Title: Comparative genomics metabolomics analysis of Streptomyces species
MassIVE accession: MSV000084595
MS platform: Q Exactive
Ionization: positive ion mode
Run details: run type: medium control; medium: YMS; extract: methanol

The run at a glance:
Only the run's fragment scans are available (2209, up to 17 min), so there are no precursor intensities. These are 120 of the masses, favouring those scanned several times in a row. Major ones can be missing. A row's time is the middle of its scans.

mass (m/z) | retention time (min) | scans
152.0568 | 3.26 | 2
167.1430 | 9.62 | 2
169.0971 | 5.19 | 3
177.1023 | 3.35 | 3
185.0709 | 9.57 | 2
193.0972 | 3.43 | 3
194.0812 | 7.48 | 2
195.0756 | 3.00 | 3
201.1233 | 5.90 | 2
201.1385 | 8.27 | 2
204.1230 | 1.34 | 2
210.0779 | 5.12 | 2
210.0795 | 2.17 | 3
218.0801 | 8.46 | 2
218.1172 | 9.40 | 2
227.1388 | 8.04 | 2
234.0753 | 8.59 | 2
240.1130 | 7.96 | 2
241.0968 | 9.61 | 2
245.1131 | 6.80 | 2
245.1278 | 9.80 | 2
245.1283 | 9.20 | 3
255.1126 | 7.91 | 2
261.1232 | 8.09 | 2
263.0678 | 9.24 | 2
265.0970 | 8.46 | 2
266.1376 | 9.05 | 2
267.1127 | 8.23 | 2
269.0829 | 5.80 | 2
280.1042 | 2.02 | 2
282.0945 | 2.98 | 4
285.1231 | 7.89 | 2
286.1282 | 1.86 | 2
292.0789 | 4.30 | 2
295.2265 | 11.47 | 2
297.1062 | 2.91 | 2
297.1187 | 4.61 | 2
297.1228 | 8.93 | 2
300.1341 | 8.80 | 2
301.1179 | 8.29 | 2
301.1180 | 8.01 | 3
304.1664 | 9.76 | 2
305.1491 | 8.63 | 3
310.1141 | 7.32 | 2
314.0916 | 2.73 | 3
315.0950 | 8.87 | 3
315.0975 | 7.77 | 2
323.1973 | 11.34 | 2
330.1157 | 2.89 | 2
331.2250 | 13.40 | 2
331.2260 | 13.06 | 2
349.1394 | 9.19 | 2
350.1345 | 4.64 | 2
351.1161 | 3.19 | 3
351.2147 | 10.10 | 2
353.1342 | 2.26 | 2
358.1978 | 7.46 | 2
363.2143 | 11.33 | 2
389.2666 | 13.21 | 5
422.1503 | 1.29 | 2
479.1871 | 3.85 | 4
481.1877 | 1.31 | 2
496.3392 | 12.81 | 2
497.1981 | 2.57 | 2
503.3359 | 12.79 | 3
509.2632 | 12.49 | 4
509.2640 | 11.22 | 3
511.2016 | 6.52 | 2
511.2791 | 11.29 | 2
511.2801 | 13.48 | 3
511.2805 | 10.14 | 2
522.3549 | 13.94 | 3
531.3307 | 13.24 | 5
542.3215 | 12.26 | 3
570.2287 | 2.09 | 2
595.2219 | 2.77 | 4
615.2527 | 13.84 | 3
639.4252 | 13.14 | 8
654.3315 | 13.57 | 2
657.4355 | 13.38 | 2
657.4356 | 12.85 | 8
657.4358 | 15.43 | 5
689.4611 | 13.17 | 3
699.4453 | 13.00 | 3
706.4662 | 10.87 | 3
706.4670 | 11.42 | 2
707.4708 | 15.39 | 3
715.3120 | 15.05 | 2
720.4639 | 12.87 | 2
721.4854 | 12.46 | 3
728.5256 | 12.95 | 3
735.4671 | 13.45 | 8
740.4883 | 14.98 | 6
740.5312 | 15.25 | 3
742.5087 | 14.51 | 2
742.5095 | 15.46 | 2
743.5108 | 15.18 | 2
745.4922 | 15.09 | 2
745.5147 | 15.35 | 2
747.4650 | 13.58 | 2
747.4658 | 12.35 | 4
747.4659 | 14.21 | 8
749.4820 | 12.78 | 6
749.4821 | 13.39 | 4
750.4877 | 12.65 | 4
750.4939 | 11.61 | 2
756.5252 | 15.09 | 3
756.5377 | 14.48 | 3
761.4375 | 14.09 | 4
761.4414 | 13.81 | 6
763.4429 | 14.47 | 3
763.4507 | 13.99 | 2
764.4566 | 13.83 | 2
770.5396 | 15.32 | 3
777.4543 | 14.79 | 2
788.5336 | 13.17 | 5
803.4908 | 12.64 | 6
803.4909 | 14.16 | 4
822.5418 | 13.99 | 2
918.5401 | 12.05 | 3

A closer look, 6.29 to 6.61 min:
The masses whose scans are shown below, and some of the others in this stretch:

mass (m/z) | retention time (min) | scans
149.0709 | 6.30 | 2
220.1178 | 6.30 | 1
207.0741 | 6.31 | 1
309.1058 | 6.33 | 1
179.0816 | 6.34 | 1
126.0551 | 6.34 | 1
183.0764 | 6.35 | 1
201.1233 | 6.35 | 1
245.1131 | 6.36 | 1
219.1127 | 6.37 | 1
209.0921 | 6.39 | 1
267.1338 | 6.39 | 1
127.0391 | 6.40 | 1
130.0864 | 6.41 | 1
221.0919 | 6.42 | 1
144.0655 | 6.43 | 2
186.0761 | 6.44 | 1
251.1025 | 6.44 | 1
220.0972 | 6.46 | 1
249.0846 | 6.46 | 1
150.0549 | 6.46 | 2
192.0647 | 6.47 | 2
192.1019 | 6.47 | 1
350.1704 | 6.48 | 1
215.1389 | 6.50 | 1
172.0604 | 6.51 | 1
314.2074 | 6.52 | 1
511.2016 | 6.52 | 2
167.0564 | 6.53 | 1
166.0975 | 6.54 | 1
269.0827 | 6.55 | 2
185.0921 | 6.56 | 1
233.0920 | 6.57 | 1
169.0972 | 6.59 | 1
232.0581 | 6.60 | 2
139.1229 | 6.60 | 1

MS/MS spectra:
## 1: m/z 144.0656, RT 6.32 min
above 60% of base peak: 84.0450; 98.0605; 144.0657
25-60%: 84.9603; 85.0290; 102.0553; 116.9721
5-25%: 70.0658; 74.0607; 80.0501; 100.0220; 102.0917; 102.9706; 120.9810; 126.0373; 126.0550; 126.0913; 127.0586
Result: Ion formula C6H10NO3+; adduct and structure open.
Peaks:
144.0657: C6H10NO3+ (precursor)
126.0550: C6H8NO2+ (H2O lost)
102.0553: C4H8NO2+ (C2H2O lost)
98.0605: C5H8NO+ (CH2O2 lost)
85.0290: C4H5O2+ (C2H5NO lost)
84.0450: C4H6NO+ (C2H4O2 lost)
80.0501: C5H6N+ (CH2O2 + H2O lost)
74.0607: C3H8NO+ (C3H2O2 lost)
70.0658: C4H8N+ (C2H2O3 lost)

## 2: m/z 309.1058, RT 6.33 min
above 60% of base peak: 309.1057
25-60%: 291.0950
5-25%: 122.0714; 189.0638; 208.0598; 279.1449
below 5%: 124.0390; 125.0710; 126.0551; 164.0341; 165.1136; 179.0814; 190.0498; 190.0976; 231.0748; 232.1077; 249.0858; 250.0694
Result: Mass differences fit H2O to 291.0950. By mass alone: 126.0551 C6H8NO2+, 125.0710 C6H9N2O+, 122.0714 C6H8N3+. No formula scored well. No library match.

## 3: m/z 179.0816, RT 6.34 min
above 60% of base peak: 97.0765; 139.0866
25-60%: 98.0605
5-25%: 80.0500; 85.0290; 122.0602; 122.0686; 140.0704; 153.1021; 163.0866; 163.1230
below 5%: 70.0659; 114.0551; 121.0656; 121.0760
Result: Best ion formula, uncertain: C9H11N2O2+.
Peaks:
140.0704: C7H10NO2+ (C2HN lost)
122.0602: C7H8NO+ (C2H3NO lost)
121.0760: C7H9N2+ (C2H2O2 lost)
121.0656: C8H9O+ (CH2N2O lost)
114.0551: C5H8NO2+ (C4H3N lost)
98.0605: C5H8NO+ (C4H3NO lost)
97.0765: C5H9N2+ (C4H2O2 lost)
85.0290: C4H5O2+ (C5H6N2 lost)
80.0500: C5H6N+ (C4H5NO2 lost)
70.0659: C4H8N+

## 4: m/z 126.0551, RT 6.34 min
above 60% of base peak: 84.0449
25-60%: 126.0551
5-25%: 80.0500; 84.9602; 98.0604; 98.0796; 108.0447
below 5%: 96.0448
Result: Ion formula C6H8NO2+; adduct and structure open.
Peaks:
126.0551: C6H8NO2+ (precursor)
108.0447: C6H6NO+ (H2O lost)
98.0604: C5H8NO+ (CO lost)
96.0448: C5H6NO+ (CH2O lost)
84.0449: C4H6NO+ (C2H2O lost)
80.0500: C5H6N+ (CH2O2 lost)

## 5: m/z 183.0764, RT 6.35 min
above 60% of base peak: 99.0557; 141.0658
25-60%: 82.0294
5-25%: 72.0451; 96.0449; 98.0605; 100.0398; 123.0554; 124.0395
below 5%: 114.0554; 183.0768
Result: Ion formula C8H11N2O3+; adduct and structure open.
Peaks:
183.0768: C8H11N2O3+ (precursor)
141.0658: C6H9N2O2+ (C2H2O lost)
124.0395: C6H6NO2+ (C2H5NO lost)
123.0554: C6H7N2O+ (C2H4O2 lost)
114.0554: C5H8NO2+ (C3H3NO lost)
100.0398: C4H6NO2+ (C4H5NO lost)
99.0557: C4H7N2O+ (C4H4O2 lost)
98.0605: C5H8NO+ (C3H3NO2 lost)
96.0449: C5H6NO+ (C3H5NO2 lost)
82.0294: C4H4NO+
72.0451: C3H6NO+

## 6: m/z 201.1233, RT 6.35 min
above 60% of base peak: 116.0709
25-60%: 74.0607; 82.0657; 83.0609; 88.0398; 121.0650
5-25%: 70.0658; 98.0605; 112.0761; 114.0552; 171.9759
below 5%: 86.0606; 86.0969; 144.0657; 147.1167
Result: Ion formula C9H17N2O3+; adduct and structure open.
Peaks:
144.0657: C6H10NO3+ (C3H7N lost)
121.0650: C8H9O+
116.0709: C5H10NO2+ (C4H7NO lost)
114.0552: C5H8NO2+ (C4H9NO lost)
112.0761: C6H10NO+ (C3H7NO2 lost)
98.0605: C5H8NO+
88.0398: C3H6NO2+
86.0969: C5H12N+
86.0606: C4H8NO+
83.0609: C4H7N2+
82.0657: C5H8N+
74.0607: C3H8NO+
70.0658: C4H8N+

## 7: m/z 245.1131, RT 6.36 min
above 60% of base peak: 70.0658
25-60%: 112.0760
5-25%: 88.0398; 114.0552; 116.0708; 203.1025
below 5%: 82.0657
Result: Likely formula C10H16N2O5 ([M+H]+, ion C10H17N2O5+). Likely class: Carboxylic acids and derivatives.
Structure candidates for C10H16N2O5 [M+H]+, most likely first:
CC(=O)N1CCCC1C(=O)NC(CO)C(=O)O (in silico) 0.09
Prolylglutamic acid, O=C(O)CCC(NC(=O)C1CCCN1)C(=O)O 0.03
other 0.88
Peaks:
203.1025: C8H15N2O4+ (C2H2O lost)
116.0708: C5H10NO2+
114.0552: C5H8NO2+
112.0760: C6H10NO+
88.0398: C3H6NO2+
82.0657: C5H8N+
70.0658: C4H8N+

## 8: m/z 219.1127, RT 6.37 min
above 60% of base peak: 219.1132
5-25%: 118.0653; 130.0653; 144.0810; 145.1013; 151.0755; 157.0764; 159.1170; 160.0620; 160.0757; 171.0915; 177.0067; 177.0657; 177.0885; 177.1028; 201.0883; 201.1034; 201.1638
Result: Best ion formula, uncertain: C12H15N2O2+.
Peaks:
219.1132: C12H15N2O2+ (precursor)
201.1034: C12H13N2O+ (H2O lost)
177.1028: C10H13N2O+ (C2H2O lost)
177.0657: C9H9N2O2+ (C3H6 lost)
171.0915: C11H11N2+ (CH4O2 lost)
160.0757: C10H10NO+ (C2H5NO lost)
157.0764: C10H9N2+ (C2H6O2 lost)
151.0755: C9H11O2+ (C3H4N2 lost)
145.1013: C11H13+ (CH2N2O2 lost)
144.0810: C10H10N+ (C2H5NO2 lost)
130.0653: C9H8N+ (C3H7NO2 lost)
118.0653: C8H8N+

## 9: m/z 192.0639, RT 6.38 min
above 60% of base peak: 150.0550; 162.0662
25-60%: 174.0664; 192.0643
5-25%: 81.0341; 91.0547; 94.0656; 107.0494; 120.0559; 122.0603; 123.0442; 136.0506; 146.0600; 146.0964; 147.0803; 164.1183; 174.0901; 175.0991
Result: By mass alone: 162.0662 C8H8N3O+, 146.0600 C9H8NO+, 123.0442 C7H7O2+, 122.0603 C7H8NO+, 120.0559 C6H6N3+, 107.0494 C7H7O+, 94.0656 C6H8N+, 91.0547 C7H7+, 81.0341 C5H5O+. No formula scored well. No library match.

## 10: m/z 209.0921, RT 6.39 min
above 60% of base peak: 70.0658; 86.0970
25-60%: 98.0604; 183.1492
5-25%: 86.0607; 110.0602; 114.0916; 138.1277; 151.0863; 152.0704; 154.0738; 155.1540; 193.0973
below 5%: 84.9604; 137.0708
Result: Best ion formula, uncertain: C10H13N2O3+.

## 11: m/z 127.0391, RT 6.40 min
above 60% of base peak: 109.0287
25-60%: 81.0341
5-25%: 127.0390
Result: Ion formula C6H7O3+; adduct and structure open.
Peaks:
127.0390: C6H7O3+ (precursor)
109.0287: C6H5O2+ (H2O lost)
81.0341: C5H5O+ (CH2O2 lost)

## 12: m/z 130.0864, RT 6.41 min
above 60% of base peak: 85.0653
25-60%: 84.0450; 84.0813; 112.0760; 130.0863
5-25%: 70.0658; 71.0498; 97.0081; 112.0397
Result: Likely formula C6H11NO2 ([M+H]+, ion C6H12NO2+).
Peaks:
130.0863: C6H12NO2+ (precursor)
112.0760: C6H10NO+ (H2O lost)
85.0653: C5H9O+ (CH3NO lost)
84.0813: C5H10N+ (CH2O2 lost)
84.0450: C4H6NO+ (C2H6O lost)
71.0498: C4H7O+ (C2H5NO lost)
70.0658: C4H8N+ (C2H4O2 lost)

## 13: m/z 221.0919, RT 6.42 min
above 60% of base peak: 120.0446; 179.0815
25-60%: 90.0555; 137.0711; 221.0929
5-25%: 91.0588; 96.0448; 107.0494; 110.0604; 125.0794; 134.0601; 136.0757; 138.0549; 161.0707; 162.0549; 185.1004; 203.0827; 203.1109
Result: Ion formula C11H13N2O3+; adduct and structure open.
Peaks:
221.0929: C11H13N2O3+ (precursor)
203.0827: C11H11N2O2+ (H2O lost)
179.0815: C9H11N2O2+ (C2H2O lost)
162.0549: C9H8NO2+ (C2H5NO lost)
161.0707: C9H9N2O+ (C2H4O2 lost)
138.0549: C7H8NO2+ (C4H5NO lost)
137.0711: C7H9N2O+ (C4H4O2 lost)
136.0757: C8H10NO+ (C3H3NO2 lost)
134.0601: C8H8NO+ (C3H5NO2 lost)
120.0446: C7H6NO+
110.0604: C6H8NO+
107.0494: C7H7O+
96.0448: C5H6NO+
90.0555: C3H8NO2+

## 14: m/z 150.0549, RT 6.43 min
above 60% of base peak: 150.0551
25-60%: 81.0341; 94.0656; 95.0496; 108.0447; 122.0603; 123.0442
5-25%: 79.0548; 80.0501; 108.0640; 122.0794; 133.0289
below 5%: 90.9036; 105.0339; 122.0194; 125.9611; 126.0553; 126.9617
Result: Ion formula C8H8NO2+; adduct and structure open.
Peaks:
150.0551: C8H8NO2+ (precursor)
133.0289: C8H5O2+ (NH3 lost)
123.0442: C7H7O2+ (HCN lost)
122.0603: C7H8NO+ (CO lost)
108.0447: C6H6NO+ (C2H2O lost)
105.0339: C7H5O+ (CH3NO lost)
95.0496: C6H7O+ (C2HNO lost)
94.0656: C6H8N+ (C2O2 lost)
81.0341: C5H5O+ (C3H3NO lost)
80.0501: C5H6N+ (C3H2O2 lost)
79.0548: C6H7+ (C2HNO2 lost)

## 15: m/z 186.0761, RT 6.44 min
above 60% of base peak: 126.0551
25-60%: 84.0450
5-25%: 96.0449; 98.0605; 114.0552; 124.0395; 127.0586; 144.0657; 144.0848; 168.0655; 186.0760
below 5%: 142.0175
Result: Ion formula C8H12NO4+; adduct and structure open.
Peaks:
186.0760: C8H12NO4+ (precursor)
168.0655: C8H10NO3+ (H2O lost)
144.0657: C6H10NO3+ (C2H2O lost)
126.0551: C6H8NO2+ (C2H4O2 lost)
124.0395: C6H6NO2+ (C2H6O2 lost)
114.0552: C5H8NO2+ (C3H4O2 lost)
98.0605: C5H8NO+ (C3H4O3 lost)
96.0449: C5H6NO+ (C3H6O3 lost)
84.0450: C4H6NO+

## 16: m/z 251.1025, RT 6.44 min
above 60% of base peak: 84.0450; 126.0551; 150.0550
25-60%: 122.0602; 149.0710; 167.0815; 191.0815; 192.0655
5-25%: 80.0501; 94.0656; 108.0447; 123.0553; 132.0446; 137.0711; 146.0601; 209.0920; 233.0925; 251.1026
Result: Ion formula C12H15N2O4+; adduct and structure open.
Peaks:
251.1026: C12H15N2O4+ (precursor)
233.0925: C12H13N2O3+ (H2O lost)
209.0920: C10H13N2O3+ (C2H2O lost)
192.0655: C10H10NO3+ (C2H5NO lost)
191.0815: C10H11N2O2+ (C2H4O2 lost)
167.0815: C8H11N2O2+ (C4H4O2 lost)
150.0550: C8H8NO2+
149.0710: C8H9N2O+
146.0601: C9H8NO+
137.0711: C7H9N2O+
132.0446: C8H6NO+
126.0551: C6H8NO2+
123.0553: C6H7N2O+
122.0602: C7H8NO+
108.0447: C6H6NO+
94.0656: C6H8N+
84.0450: C4H6NO+
80.0501: C5H6N+

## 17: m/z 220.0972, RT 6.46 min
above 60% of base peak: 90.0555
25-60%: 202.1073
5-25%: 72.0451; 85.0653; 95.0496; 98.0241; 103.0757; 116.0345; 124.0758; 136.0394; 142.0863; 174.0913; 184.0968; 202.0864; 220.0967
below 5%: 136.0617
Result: Best ion formula, uncertain: C12H14NO3+.
Peaks:
220.0967: C12H14NO3+ (precursor)
202.0864: C12H12NO2+ (H2O lost)
174.0913: C11H12NO+ (CH2O2 lost)
136.0394: C7H6NO2+ (C5H8O lost)
124.0758: C7H10NO+ (C5H4O2 lost)
116.0345: C4H6NO3+
98.0241: C4H4NO2+
95.0496: C6H7O+
90.0555: C3H8NO2+
85.0653: C5H9O+
72.0451: C3H6NO+

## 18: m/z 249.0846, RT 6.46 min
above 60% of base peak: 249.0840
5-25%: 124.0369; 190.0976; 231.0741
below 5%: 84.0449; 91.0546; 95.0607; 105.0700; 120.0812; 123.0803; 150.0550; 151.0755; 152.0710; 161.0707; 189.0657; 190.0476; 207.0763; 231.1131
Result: Best ion formula, uncertain: C10H14N2NaO4+. Another ion of the same compound would help confirm this.
Peaks:
249.0840: C10H14N2NaO4+ (precursor)
231.0741: C10H12N2NaO3+ (H2O lost)
207.0763: C10H11N2O3+
190.0476: C8H9NNaO3+ (C2H5NO lost)
189.0657: C10H9N2O2+
161.0707: C9H9N2O+
152.0710: C8H10NO2+ (C2H4NNaO2 lost)
151.0755: C9H11O2+ (CH3N2NaO2 lost)
150.0550: C8H8NO2+ (C2H6NNaO2 lost)
124.0369: C4H7NNaO2+
123.0803: C8H11O+
120.0812: C8H10N+
105.0700: C8H9+
95.0607: C5H7N2+
91.0546: C7H7+
84.0449: C4H6NO+

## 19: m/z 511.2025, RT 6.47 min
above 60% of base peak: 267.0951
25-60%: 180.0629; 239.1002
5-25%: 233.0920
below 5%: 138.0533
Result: Best ion formula, uncertain: C20H32N4NaO10+.
Peaks:
267.0951: C10H16N2NaO5+
239.1002: C9H16N2NaO4+
233.0920: C12H13N2O3+
180.0629: C7H11NNaO3+
138.0533: C5H9NNaO2+

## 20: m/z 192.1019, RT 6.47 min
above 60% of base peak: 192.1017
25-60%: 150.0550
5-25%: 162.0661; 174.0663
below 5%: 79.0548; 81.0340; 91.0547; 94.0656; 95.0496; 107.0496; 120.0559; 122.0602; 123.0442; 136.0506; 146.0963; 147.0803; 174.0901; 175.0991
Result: Ion formula C11H14NO2+; adduct and structure open.
Peaks:
192.1017: C11H14NO2+ (precursor)
175.0991: C11H13NO+•
150.0550: C8H8NO2+ (C3H6 lost)
147.0803: C10H11O+ (CH3NO lost)
146.0963: C10H12N+ (CH2O2 lost)
123.0442: C7H7O2+ (C4H7N lost)
122.0602: C7H8NO+ (C4H6O lost)
107.0496: C7H7O+ (C4H7NO lost)
95.0496: C6H7O+ (C5H7NO lost)
94.0656: C6H8N+ (C5H6O2 lost)
91.0547: C7H7+
81.0340: C5H5O+
79.0548: C6H7+

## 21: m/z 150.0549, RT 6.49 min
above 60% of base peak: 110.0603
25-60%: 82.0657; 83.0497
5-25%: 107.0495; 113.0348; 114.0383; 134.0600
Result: Ion formula C8H8NO2+; adduct and structure open.
Peaks:
107.0495: C7H7O+ (HNCO lost)
83.0497: C5H7O+ (C3HNO lost)

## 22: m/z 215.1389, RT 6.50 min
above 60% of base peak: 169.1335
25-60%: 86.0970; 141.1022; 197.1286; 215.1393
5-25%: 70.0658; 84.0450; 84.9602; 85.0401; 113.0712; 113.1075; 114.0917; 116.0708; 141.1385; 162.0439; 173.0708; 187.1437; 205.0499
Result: Likely formula C10H18N2O3 ([M+H]+, ion C10H19N2O3+).
Structure candidates for C10H18N2O3 [M+H]+, most likely first:
CC(C)CC1NC(=O)C(C(C)O)NC1=O 0.23
3-butan-2-yl-6-(1-hydroxyethyl)piperazine-2,5-dione, CCC(C)C1NC(=O)C(C(C)O)NC1=O (in silico) 0.10
CC(C)CC1NC(C(C)C(=O)O)NC1=O 0.03
other 0.64
Peaks:
215.1393: C10H19N2O3+ (precursor)
197.1286: C10H17N2O2+ (H2O lost)
187.1437: C9H19N2O2+ (CO lost)
169.1335: C9H17N2O+ (CH2O2 lost)
141.1385: C8H17N2+ (C2H2O3 lost)
141.1022: C7H13N2O+ (C3H6O2 lost)
116.0708: C5H10NO2+ (C5H9NO lost)
114.0917: C6H12NO+
113.1075: C6H13N2+
113.0712: C5H9N2O+
86.0970: C5H12N+
85.0401: C3H5N2O+
84.0450: C4H6NO+
70.0658: C4H8N+

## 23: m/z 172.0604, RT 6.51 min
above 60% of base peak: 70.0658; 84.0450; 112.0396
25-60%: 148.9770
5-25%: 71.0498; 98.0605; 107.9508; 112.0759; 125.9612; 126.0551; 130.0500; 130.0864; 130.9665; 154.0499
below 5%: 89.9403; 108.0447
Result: Ion formula C7H10NO4+; adduct and structure open.
Peaks:
154.0499: C7H8NO3+ (H2O lost)
130.0500: C5H8NO3+ (C2H2O lost)
126.0551: C6H8NO2+ (CH2O2 lost)
112.0396: C5H6NO2+ (C2H4O2 lost)
108.0447: C6H6NO+ (CH2O2 + H2O lost)
98.0605: C5H8NO+ (C2H2O3 lost)
84.0450: C4H6NO+ (C3H4O3 lost)
71.0498: C4H7O+
70.0658: C4H8N+

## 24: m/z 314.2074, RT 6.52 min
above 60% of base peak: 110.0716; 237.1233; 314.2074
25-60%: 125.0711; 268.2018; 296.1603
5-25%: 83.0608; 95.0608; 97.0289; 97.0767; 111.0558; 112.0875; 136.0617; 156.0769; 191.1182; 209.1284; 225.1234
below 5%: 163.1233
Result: Best ion formula, uncertain: C15H28N3O4+.
Peaks:
314.2074: C15H28N3O4+ (precursor)
268.2018: C14H26N3O2+ (CH2O2 lost)
237.1233: C12H17N2O3+
225.1234: C11H17N2O3+ (C4H11NO lost)
209.1284: C11H17N2O2+
163.1233: C10H15N2+
156.0769: C6H10N3O2+
125.0711: C6H9N2O+
112.0875: C5H10N3+
111.0558: C5H7N2O+
110.0716: C5H8N3+
97.0767: C5H9N2+
97.0289: C5H5O2+
95.0608: C5H7N2+
83.0608: C4H7N2+

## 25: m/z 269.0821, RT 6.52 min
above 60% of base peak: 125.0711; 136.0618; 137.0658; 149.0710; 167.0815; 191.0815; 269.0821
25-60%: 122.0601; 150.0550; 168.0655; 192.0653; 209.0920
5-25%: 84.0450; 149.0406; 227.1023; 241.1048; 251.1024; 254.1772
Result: By mass alone: 136.0618 C5H6N5+, 125.0711 C6H9N2O+, 84.0450 C4H6NO+. Often a marker: 136.0618 (protonated adenine), 84.0450 (glutamate or glutamine fragment); isomers are possible. No formula scored well. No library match.

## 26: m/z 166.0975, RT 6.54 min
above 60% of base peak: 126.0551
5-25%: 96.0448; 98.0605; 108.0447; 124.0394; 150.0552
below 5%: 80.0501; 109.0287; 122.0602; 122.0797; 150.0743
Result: Best ion formula, uncertain: C8H12N3O+. Another ion of the same compound would help confirm this. Some main peaks are unassigned, so the spectrum may be mixed.

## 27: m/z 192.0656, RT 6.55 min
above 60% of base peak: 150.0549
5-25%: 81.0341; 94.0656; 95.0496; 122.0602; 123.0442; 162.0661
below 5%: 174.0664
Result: Ion formula C10H10NO3+; adduct and structure open.
Peaks:
150.0549: C8H8NO2+ (C2H2O lost)
123.0442: C7H7O2+ (C3H3NO lost)
122.0602: C7H8NO+ (C3H2O2 lost)
95.0496: C6H7O+ (C4H3NO2 lost)
94.0656: C6H8N+ (C4H2O3 lost)
81.0341: C5H5O+

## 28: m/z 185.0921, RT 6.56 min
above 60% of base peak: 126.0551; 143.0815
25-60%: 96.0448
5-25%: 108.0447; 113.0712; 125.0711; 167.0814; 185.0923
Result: Ion formula C8H13N2O3+; adduct and structure open.
Peaks:
185.0923: C8H13N2O3+ (precursor)
167.0814: C8H11N2O2+ (H2O lost)
143.0815: C6H11N2O2+ (C2H2O lost)
126.0551: C6H8NO2+ (C2H5NO lost)
125.0711: C6H9N2O+ (C2H4O2 lost)
113.0712: C5H9N2O+ (C3H4O2 lost)
108.0447: C6H6NO+ (C2H7NO2 lost)
96.0448: C5H6NO+ (C3H7NO2 lost)

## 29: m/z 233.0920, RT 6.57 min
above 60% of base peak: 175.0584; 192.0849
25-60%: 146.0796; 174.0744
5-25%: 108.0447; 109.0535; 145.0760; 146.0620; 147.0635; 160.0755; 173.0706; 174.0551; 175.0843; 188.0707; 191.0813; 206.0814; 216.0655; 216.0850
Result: Likely formula C12H12N2O3 ([M+H]+, ion C12H13N2O3+). Some main peaks are unassigned, so the spectrum may be mixed.

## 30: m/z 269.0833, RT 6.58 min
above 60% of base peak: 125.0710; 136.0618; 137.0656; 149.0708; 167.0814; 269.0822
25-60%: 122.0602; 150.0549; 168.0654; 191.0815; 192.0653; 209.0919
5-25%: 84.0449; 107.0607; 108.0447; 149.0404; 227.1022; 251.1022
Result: By mass alone: 136.0618 C5H6N5+. Often a marker: 136.0618 (protonated adenine); isomers are possible. No formula scored well. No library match.

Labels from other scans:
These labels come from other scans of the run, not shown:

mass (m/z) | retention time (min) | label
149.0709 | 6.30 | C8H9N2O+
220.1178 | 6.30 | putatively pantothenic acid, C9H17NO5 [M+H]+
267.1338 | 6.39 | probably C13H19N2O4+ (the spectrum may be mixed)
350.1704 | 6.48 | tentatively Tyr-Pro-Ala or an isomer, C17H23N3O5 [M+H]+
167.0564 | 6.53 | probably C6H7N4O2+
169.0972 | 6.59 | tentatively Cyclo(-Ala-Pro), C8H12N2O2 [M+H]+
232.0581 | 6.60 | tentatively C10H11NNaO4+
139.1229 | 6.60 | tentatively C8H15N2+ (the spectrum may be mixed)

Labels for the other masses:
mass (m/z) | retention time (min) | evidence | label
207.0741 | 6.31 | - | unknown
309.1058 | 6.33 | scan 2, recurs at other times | unknown (perhaps background, or a peak's tail)
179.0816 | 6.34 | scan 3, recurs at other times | tentatively C9H11N2O2+ (perhaps background, or a peak's tail)
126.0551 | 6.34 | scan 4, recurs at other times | C6H8NO2+ (perhaps background, or a peak's tail)
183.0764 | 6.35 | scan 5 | C8H11N2O3+
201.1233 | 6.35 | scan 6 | C9H17N2O3+
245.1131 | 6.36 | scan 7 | probably C10H16N2O5 [M+H]+
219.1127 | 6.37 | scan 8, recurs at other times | tentatively C12H15N2O2+ (perhaps background, or a peak's tail)
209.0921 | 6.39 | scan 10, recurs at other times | tentatively C10H13N2O3+ (perhaps background, or a peak's tail)
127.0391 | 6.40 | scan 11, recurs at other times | C6H7O3+ (perhaps background, or a peak's tail)
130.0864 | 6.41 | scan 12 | probably C6H11NO2 [M+H]+
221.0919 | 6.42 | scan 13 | C11H13N2O3+
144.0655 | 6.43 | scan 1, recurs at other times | C6H10NO3+ (perhaps background, or a peak's tail)
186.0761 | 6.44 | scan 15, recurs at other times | C8H12NO4+ (perhaps background, or a peak's tail)
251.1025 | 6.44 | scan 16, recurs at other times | C12H15N2O4+ (perhaps background, or a peak's tail)
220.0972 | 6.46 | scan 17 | tentatively C12H14NO3+
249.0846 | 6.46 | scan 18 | tentatively C10H14N2NaO4+
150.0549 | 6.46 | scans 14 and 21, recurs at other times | C8H8NO2+ (perhaps background, or a peak's tail)
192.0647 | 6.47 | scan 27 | C10H10NO3+
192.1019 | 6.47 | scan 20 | C11H14NO2+
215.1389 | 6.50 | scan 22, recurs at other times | probably C10H18N2O3 [M+H]+ (perhaps background, or a peak's tail)
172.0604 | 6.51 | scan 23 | C7H10NO4+
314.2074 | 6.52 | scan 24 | tentatively C15H28N3O4+
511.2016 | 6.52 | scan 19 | tentatively C20H32N4NaO10+
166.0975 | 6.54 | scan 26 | tentatively C8H12N3O+ (the spectrum may be mixed)
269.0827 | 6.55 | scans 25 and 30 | unknown
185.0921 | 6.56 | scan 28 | C8H13N2O3+
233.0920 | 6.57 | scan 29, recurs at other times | probably C12H12N2O3 [M+H]+ (the spectrum may be mixed) (perhaps background, or a peak's tail)